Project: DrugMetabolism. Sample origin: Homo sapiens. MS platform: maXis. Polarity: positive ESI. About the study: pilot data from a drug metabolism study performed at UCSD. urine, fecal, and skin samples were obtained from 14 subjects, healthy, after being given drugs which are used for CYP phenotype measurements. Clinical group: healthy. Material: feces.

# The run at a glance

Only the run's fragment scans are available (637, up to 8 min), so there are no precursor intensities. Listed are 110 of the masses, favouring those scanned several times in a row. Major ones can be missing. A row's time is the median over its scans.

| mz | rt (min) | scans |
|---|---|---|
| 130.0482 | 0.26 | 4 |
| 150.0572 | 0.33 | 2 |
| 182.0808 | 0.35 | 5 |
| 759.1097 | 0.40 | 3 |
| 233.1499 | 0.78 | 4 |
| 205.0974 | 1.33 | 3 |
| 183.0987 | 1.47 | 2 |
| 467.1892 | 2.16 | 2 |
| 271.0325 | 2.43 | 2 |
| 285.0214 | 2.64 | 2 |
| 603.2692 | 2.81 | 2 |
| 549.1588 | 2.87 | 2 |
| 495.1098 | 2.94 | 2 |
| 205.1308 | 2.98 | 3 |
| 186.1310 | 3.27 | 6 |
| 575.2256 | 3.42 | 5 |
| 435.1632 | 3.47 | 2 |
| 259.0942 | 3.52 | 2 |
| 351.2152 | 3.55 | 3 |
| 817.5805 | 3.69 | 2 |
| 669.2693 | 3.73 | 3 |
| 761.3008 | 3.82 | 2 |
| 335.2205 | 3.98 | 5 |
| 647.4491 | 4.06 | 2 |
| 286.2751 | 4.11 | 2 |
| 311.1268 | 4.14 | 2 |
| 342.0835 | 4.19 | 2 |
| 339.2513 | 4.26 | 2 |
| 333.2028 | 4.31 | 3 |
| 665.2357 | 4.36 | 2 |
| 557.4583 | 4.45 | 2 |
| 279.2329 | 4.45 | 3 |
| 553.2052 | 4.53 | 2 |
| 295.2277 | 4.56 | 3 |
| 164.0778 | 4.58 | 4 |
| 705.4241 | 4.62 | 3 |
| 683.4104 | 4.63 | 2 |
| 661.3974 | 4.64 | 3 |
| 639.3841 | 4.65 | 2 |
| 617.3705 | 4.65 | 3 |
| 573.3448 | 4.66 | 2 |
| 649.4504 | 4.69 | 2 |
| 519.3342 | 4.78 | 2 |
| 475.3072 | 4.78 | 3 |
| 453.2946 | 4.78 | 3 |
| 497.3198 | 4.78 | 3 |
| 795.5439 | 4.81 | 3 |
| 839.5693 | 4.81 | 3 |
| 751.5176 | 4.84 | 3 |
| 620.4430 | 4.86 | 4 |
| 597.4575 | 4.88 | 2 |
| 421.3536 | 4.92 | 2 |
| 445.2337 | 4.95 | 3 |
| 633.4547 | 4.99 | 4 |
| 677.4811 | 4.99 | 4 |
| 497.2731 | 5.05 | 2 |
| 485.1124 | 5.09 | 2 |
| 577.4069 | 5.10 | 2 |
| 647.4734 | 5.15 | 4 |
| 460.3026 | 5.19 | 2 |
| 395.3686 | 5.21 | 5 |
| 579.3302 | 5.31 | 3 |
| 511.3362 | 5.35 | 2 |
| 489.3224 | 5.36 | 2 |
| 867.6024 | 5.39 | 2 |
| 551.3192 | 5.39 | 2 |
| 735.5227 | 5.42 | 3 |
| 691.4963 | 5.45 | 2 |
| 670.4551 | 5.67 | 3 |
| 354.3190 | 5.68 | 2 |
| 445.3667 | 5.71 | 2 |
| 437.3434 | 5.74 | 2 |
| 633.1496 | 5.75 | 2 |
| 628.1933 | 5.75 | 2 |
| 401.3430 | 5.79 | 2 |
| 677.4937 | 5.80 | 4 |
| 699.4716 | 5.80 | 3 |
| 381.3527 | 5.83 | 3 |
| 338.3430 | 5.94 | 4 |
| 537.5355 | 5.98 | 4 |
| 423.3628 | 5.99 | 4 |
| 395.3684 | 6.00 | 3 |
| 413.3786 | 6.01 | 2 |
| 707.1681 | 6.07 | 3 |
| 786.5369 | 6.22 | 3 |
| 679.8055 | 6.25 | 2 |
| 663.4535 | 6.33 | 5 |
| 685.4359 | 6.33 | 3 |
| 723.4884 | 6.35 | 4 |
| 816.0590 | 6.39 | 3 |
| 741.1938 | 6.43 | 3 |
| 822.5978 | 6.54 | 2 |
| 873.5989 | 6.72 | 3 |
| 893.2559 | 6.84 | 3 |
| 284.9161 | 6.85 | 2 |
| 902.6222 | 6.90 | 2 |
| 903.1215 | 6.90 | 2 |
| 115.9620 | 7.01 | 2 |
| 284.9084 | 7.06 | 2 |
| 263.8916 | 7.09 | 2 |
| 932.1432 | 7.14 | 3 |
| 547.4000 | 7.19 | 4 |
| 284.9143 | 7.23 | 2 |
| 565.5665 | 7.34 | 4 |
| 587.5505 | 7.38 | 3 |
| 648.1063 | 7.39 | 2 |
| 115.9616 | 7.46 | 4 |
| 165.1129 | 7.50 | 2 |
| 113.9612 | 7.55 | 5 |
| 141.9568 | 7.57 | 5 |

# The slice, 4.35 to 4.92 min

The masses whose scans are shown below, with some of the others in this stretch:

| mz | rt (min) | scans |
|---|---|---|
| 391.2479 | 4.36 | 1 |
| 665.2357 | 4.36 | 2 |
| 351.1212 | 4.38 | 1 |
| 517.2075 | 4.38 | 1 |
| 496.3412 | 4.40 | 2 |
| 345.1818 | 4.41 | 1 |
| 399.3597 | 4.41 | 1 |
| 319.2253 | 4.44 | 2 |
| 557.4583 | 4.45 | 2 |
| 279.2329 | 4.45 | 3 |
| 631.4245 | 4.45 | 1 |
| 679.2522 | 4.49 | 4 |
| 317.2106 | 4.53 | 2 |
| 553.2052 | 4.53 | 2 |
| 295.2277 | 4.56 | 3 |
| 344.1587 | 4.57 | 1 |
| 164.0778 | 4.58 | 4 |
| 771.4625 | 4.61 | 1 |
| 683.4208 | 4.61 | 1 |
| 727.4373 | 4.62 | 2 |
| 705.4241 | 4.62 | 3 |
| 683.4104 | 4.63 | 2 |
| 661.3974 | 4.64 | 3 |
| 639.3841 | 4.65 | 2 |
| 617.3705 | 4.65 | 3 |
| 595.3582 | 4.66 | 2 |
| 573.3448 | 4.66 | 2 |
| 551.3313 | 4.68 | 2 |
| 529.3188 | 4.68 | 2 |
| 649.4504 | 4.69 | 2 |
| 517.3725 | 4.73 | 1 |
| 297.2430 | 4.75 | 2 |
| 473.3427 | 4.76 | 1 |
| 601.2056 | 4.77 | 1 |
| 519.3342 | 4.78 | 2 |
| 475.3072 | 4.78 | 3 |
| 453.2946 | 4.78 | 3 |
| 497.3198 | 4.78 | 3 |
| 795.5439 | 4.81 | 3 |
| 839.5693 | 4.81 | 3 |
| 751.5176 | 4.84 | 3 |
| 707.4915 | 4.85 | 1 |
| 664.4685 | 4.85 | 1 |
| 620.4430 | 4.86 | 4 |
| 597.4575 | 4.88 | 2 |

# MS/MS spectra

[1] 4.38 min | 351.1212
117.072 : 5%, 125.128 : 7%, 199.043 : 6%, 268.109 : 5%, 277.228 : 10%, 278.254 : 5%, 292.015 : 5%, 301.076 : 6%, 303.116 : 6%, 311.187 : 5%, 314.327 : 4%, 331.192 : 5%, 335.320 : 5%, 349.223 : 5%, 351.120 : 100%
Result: Composition C19H20NaO5+; not identified further. Another ion of the same compound would help confirm this.

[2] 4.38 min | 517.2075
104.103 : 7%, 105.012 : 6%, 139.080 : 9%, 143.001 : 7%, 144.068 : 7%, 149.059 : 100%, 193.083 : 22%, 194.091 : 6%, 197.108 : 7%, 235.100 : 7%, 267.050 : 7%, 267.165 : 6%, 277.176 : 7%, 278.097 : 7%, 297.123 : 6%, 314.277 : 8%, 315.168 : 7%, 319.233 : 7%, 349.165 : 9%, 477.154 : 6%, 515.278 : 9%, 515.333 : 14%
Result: Best ion formula, uncertain: C27H33O10+. Class: Benzene and substituted derivatives. A better scan would help confirm this.
Peak assignments: 349.165: C19H25O6+; 277.176: C17H25O3+; 267.050: C12H11O7+; 193.083: C11H13O3+; 149.059: C9H9O2+
Ranked candidates for C27H32O10 [M+H]+: O=C(CCCC(=O)OCCOCCOC(=O)c1ccccc1)OCCOCCOC(=O)c1ccccc1 (in silico) 0.12; CC(C)(C(=O)OCCOCCOC(=O)c1ccccc1)C(=O)OCCOCCOC(=O)c1ccccc1 (in silico) 0.03; other 0.85

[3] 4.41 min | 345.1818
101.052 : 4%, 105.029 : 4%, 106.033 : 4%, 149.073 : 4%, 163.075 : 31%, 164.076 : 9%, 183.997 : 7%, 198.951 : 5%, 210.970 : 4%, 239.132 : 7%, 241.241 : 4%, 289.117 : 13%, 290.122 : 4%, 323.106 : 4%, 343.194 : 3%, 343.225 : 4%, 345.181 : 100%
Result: Best ion formula, uncertain: C19H25N2O4+. A better scan would help confirm this.

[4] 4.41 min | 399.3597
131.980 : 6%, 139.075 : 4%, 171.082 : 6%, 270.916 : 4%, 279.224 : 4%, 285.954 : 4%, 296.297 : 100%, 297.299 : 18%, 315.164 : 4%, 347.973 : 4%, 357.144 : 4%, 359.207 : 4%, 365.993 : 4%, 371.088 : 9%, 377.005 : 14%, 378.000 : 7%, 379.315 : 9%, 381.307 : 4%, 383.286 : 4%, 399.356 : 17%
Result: Best ion formula, uncertain: C23H47N2O3+.
Peak assignments: 399.356: C23H47N2O3+ (precursor); 296.297: C19H38NO+; 139.075: C8H11O2+
Ranked candidates for C23H46N2O3 [M+H]+: pendecamaine, CCCCCCCCCCCCCCCC(=O)NCCC[N+](C)(C)CC(=O)[O-] 0.46; other 0.54

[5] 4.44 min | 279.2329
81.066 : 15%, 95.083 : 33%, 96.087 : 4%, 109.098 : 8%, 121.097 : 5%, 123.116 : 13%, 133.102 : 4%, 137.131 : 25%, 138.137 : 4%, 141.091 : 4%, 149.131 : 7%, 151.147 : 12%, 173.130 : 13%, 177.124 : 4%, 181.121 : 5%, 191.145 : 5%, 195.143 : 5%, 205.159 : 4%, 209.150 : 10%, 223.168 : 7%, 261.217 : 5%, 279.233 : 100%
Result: Composition C18H31O2+; not identified further. A better scan would help confirm this.

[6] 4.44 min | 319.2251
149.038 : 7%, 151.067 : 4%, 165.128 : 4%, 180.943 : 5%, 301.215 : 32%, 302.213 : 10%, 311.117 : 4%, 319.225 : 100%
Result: Best ion formula, uncertain: C20H31O3+.
Peak assignments: 319.225: C20H31O3+ (precursor); 301.215: C20H29O2+ (loss of H2O); 165.128: C11H17O+

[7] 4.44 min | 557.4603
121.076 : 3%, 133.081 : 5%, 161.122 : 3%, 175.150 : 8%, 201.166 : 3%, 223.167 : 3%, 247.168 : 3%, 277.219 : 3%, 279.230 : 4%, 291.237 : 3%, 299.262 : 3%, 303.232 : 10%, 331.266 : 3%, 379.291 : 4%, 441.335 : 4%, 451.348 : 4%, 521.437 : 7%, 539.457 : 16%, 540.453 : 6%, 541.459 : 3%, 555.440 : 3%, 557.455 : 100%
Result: Best ion formula, uncertain: C36H61O4+. A better scan would help confirm this.

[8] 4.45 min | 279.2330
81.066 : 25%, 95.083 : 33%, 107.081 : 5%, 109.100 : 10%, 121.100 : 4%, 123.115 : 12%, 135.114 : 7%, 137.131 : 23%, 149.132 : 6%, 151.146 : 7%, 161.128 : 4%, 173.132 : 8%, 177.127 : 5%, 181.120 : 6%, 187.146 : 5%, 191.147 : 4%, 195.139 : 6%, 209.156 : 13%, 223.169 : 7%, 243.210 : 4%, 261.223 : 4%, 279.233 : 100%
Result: Composition C18H31O2+; not identified further.

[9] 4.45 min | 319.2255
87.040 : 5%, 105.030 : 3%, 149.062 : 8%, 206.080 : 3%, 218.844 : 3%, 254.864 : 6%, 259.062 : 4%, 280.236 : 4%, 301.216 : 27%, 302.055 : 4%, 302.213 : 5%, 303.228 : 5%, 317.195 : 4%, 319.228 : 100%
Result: Best ion formula, uncertain: C20H31O3+.

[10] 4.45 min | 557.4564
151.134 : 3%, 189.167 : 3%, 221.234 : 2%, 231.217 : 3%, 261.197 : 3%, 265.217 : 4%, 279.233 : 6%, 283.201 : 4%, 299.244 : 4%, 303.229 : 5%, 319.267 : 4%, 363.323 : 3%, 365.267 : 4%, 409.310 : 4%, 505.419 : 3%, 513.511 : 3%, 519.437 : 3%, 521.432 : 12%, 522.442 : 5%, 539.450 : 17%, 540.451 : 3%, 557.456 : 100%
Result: Best ion formula, uncertain: C36H61O4+.

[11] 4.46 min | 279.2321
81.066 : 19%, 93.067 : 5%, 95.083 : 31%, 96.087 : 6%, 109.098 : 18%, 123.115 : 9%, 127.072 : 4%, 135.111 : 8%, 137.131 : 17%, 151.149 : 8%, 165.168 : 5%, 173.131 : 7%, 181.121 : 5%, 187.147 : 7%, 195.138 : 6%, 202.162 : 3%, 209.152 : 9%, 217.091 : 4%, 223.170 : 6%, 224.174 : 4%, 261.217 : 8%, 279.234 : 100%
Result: Composition C18H31O2+; not identified further. A better scan would help confirm this.

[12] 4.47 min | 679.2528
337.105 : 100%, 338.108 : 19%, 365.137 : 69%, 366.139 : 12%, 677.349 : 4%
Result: Best ion formula, uncertain: C38H40NaO10+. Another ion of the same compound would help confirm this.

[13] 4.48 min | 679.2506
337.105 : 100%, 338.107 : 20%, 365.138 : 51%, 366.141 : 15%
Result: Formula candidates: C40H39O10+ 0.17.

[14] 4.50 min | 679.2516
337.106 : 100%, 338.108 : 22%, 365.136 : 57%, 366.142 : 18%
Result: Best ion formula, uncertain: C38H40NaO10+. Another ion of the same compound would help confirm this.

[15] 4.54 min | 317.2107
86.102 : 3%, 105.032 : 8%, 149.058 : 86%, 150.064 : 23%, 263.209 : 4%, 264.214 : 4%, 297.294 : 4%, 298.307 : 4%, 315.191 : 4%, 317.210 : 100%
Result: Best ion formula, uncertain: C20H29O3+. A better scan would help confirm this.
Peak assignments: 317.210: C20H29O3+ (precursor); 149.058: C9H9O2+; 105.032: C7H5O+

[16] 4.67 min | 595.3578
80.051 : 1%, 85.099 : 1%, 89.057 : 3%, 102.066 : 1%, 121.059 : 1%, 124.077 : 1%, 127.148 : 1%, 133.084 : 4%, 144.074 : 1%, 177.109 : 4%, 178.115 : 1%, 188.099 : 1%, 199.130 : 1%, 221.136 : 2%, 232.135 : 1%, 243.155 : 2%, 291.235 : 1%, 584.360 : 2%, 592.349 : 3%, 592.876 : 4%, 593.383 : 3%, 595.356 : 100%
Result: Fragments with one fitting formula: 127.148 C9H19+, 124.077 C7H10NO+, 85.099 C6H13+, 80.051 C5H6N+.

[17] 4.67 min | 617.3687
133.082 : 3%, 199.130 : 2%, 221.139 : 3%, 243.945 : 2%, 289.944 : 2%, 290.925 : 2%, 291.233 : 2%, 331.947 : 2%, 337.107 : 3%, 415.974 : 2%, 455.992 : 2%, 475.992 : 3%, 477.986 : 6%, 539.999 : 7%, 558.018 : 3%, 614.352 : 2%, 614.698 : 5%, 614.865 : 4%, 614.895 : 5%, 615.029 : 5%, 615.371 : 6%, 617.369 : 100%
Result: Best ion formula, uncertain: C28H57O14+. A better scan would help confirm this.

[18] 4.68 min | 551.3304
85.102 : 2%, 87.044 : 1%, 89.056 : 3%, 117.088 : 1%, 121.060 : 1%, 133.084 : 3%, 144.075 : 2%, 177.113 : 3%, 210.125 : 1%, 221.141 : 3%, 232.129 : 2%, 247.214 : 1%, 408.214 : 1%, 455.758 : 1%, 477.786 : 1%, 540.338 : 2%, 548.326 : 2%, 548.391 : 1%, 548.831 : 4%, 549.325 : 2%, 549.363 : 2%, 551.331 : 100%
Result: Fragments with one fitting formula: 144.075 C5H10N3O2+, 87.044 C4H7O2+, 85.102 C6H13+.

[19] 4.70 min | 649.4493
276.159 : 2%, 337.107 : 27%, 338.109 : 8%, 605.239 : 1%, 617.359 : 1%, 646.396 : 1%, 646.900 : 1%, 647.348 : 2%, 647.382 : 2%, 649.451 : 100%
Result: Best ion formula, uncertain: C32H66NaO11+. Another ion of the same compound would help confirm this.

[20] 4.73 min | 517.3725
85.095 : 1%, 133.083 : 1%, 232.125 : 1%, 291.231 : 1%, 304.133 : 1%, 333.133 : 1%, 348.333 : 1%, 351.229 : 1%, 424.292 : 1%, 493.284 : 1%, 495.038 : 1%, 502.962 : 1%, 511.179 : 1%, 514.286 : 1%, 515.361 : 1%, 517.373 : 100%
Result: Best ion formula, uncertain: C26H54NaO8+. A better scan would help confirm this.

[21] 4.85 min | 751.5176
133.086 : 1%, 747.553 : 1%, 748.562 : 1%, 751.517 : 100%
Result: Composition C37H76NaO13+; not identified further. Another ion of the same compound would help confirm this.

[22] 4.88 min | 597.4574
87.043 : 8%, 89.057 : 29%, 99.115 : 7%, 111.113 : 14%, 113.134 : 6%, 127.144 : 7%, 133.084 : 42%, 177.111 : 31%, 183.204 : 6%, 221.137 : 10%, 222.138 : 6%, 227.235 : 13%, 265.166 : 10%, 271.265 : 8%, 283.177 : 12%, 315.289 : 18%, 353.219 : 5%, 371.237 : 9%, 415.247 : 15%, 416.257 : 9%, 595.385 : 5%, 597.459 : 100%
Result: Likely formula C31H64O10 ([M+H]+, ion C31H65O10+).
Peak assignments: 597.459: C31H65O10+ (precursor); 353.219: C16H33O8+; 315.289: C19H39O3+; 265.166: C12H25O6+; 227.235: C15H31O+; 221.137: C10H21O5+; 177.111: C8H17O4+; 133.084: C6H13O3+; 113.134: C8H17+; 99.115: C7H15+; 87.043: C4H7O2+
Ranked candidates for C31H64O10 [M+H]+: CCCCCCCCCCCCCOCCOCCOCCOCCOCCOCCOCCOCCOCCO 0.34; CCCCCCCCCCC(C)COCCOCCOCCOCCOCCOCCOCCOCCOCCO 0.04; CC(C)CCCCCCCCCCOCCOCCOCCOCCOCCOCCOCCOCCOCCO 0.04; CCCCCCCC(CCCCC)OCCOCCOCCOCCOCCOCCOCCOCCOCCO 0.03; other 0.55

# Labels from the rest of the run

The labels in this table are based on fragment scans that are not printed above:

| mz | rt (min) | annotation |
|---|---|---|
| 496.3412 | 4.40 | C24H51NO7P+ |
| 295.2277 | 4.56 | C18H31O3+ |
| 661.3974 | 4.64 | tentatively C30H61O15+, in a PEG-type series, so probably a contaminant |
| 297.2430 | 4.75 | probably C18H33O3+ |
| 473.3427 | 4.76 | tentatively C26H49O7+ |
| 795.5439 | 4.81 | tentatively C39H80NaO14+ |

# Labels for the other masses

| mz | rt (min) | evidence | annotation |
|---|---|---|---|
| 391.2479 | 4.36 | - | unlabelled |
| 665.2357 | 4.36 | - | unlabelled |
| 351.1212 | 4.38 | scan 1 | probably C19H20NaO5+ |
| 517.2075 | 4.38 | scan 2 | tentatively C27H33O10+ |
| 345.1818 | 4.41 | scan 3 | tentatively C19H25N2O4+ |
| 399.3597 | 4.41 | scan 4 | tentatively C23H47N2O3+ |
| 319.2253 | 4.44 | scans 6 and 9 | tentatively C20H31O3+ |
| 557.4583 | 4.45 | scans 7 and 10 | tentatively C36H61O4+ |
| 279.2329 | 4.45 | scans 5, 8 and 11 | probably C18H31O2+ |
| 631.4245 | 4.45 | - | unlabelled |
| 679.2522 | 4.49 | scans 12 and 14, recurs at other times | tentatively C38H40NaO10+ (perhaps background, or a peak's tail) |
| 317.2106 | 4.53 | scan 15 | tentatively C20H29O3+ |
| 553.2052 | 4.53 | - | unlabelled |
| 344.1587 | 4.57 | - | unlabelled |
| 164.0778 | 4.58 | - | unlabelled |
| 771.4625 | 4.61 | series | likely an ethoxylated polymer, one of a series with steps of C2H4O |
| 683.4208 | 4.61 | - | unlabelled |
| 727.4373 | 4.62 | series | likely an ethoxylated polymer, one of a series with steps of C2H4O |
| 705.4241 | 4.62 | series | likely an ethoxylated polymer, one of a series with steps of C2H4O |
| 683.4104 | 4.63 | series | likely an ethoxylated polymer, one of a series with steps of C2H4O |
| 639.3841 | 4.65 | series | likely an ethoxylated polymer, one of a series with steps of C2H4O |
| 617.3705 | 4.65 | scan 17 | tentatively C28H57O14+, in a PEG-type series, so probably a contaminant |
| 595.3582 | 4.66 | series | likely an ethoxylated polymer, one of a series with steps of C2H4O |
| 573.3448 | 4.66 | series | likely an ethoxylated polymer, one of a series with steps of C2H4O |
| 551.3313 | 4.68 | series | likely an ethoxylated polymer, one of a series with steps of C2H4O |
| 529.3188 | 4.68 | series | likely an ethoxylated polymer, one of a series with steps of C2H4O |
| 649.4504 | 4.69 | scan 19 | tentatively C32H66NaO11+ |
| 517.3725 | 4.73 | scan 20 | tentatively C26H54NaO8+ |
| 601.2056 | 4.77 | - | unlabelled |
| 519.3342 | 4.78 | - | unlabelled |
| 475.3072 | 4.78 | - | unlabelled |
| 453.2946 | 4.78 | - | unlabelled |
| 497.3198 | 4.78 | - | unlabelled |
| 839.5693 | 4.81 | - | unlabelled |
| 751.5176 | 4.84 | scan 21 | probably C37H76NaO13+ |
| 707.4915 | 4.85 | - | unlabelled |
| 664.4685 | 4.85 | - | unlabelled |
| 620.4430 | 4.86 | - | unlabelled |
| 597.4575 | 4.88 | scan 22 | probably C31H64O10 [M+H]+ |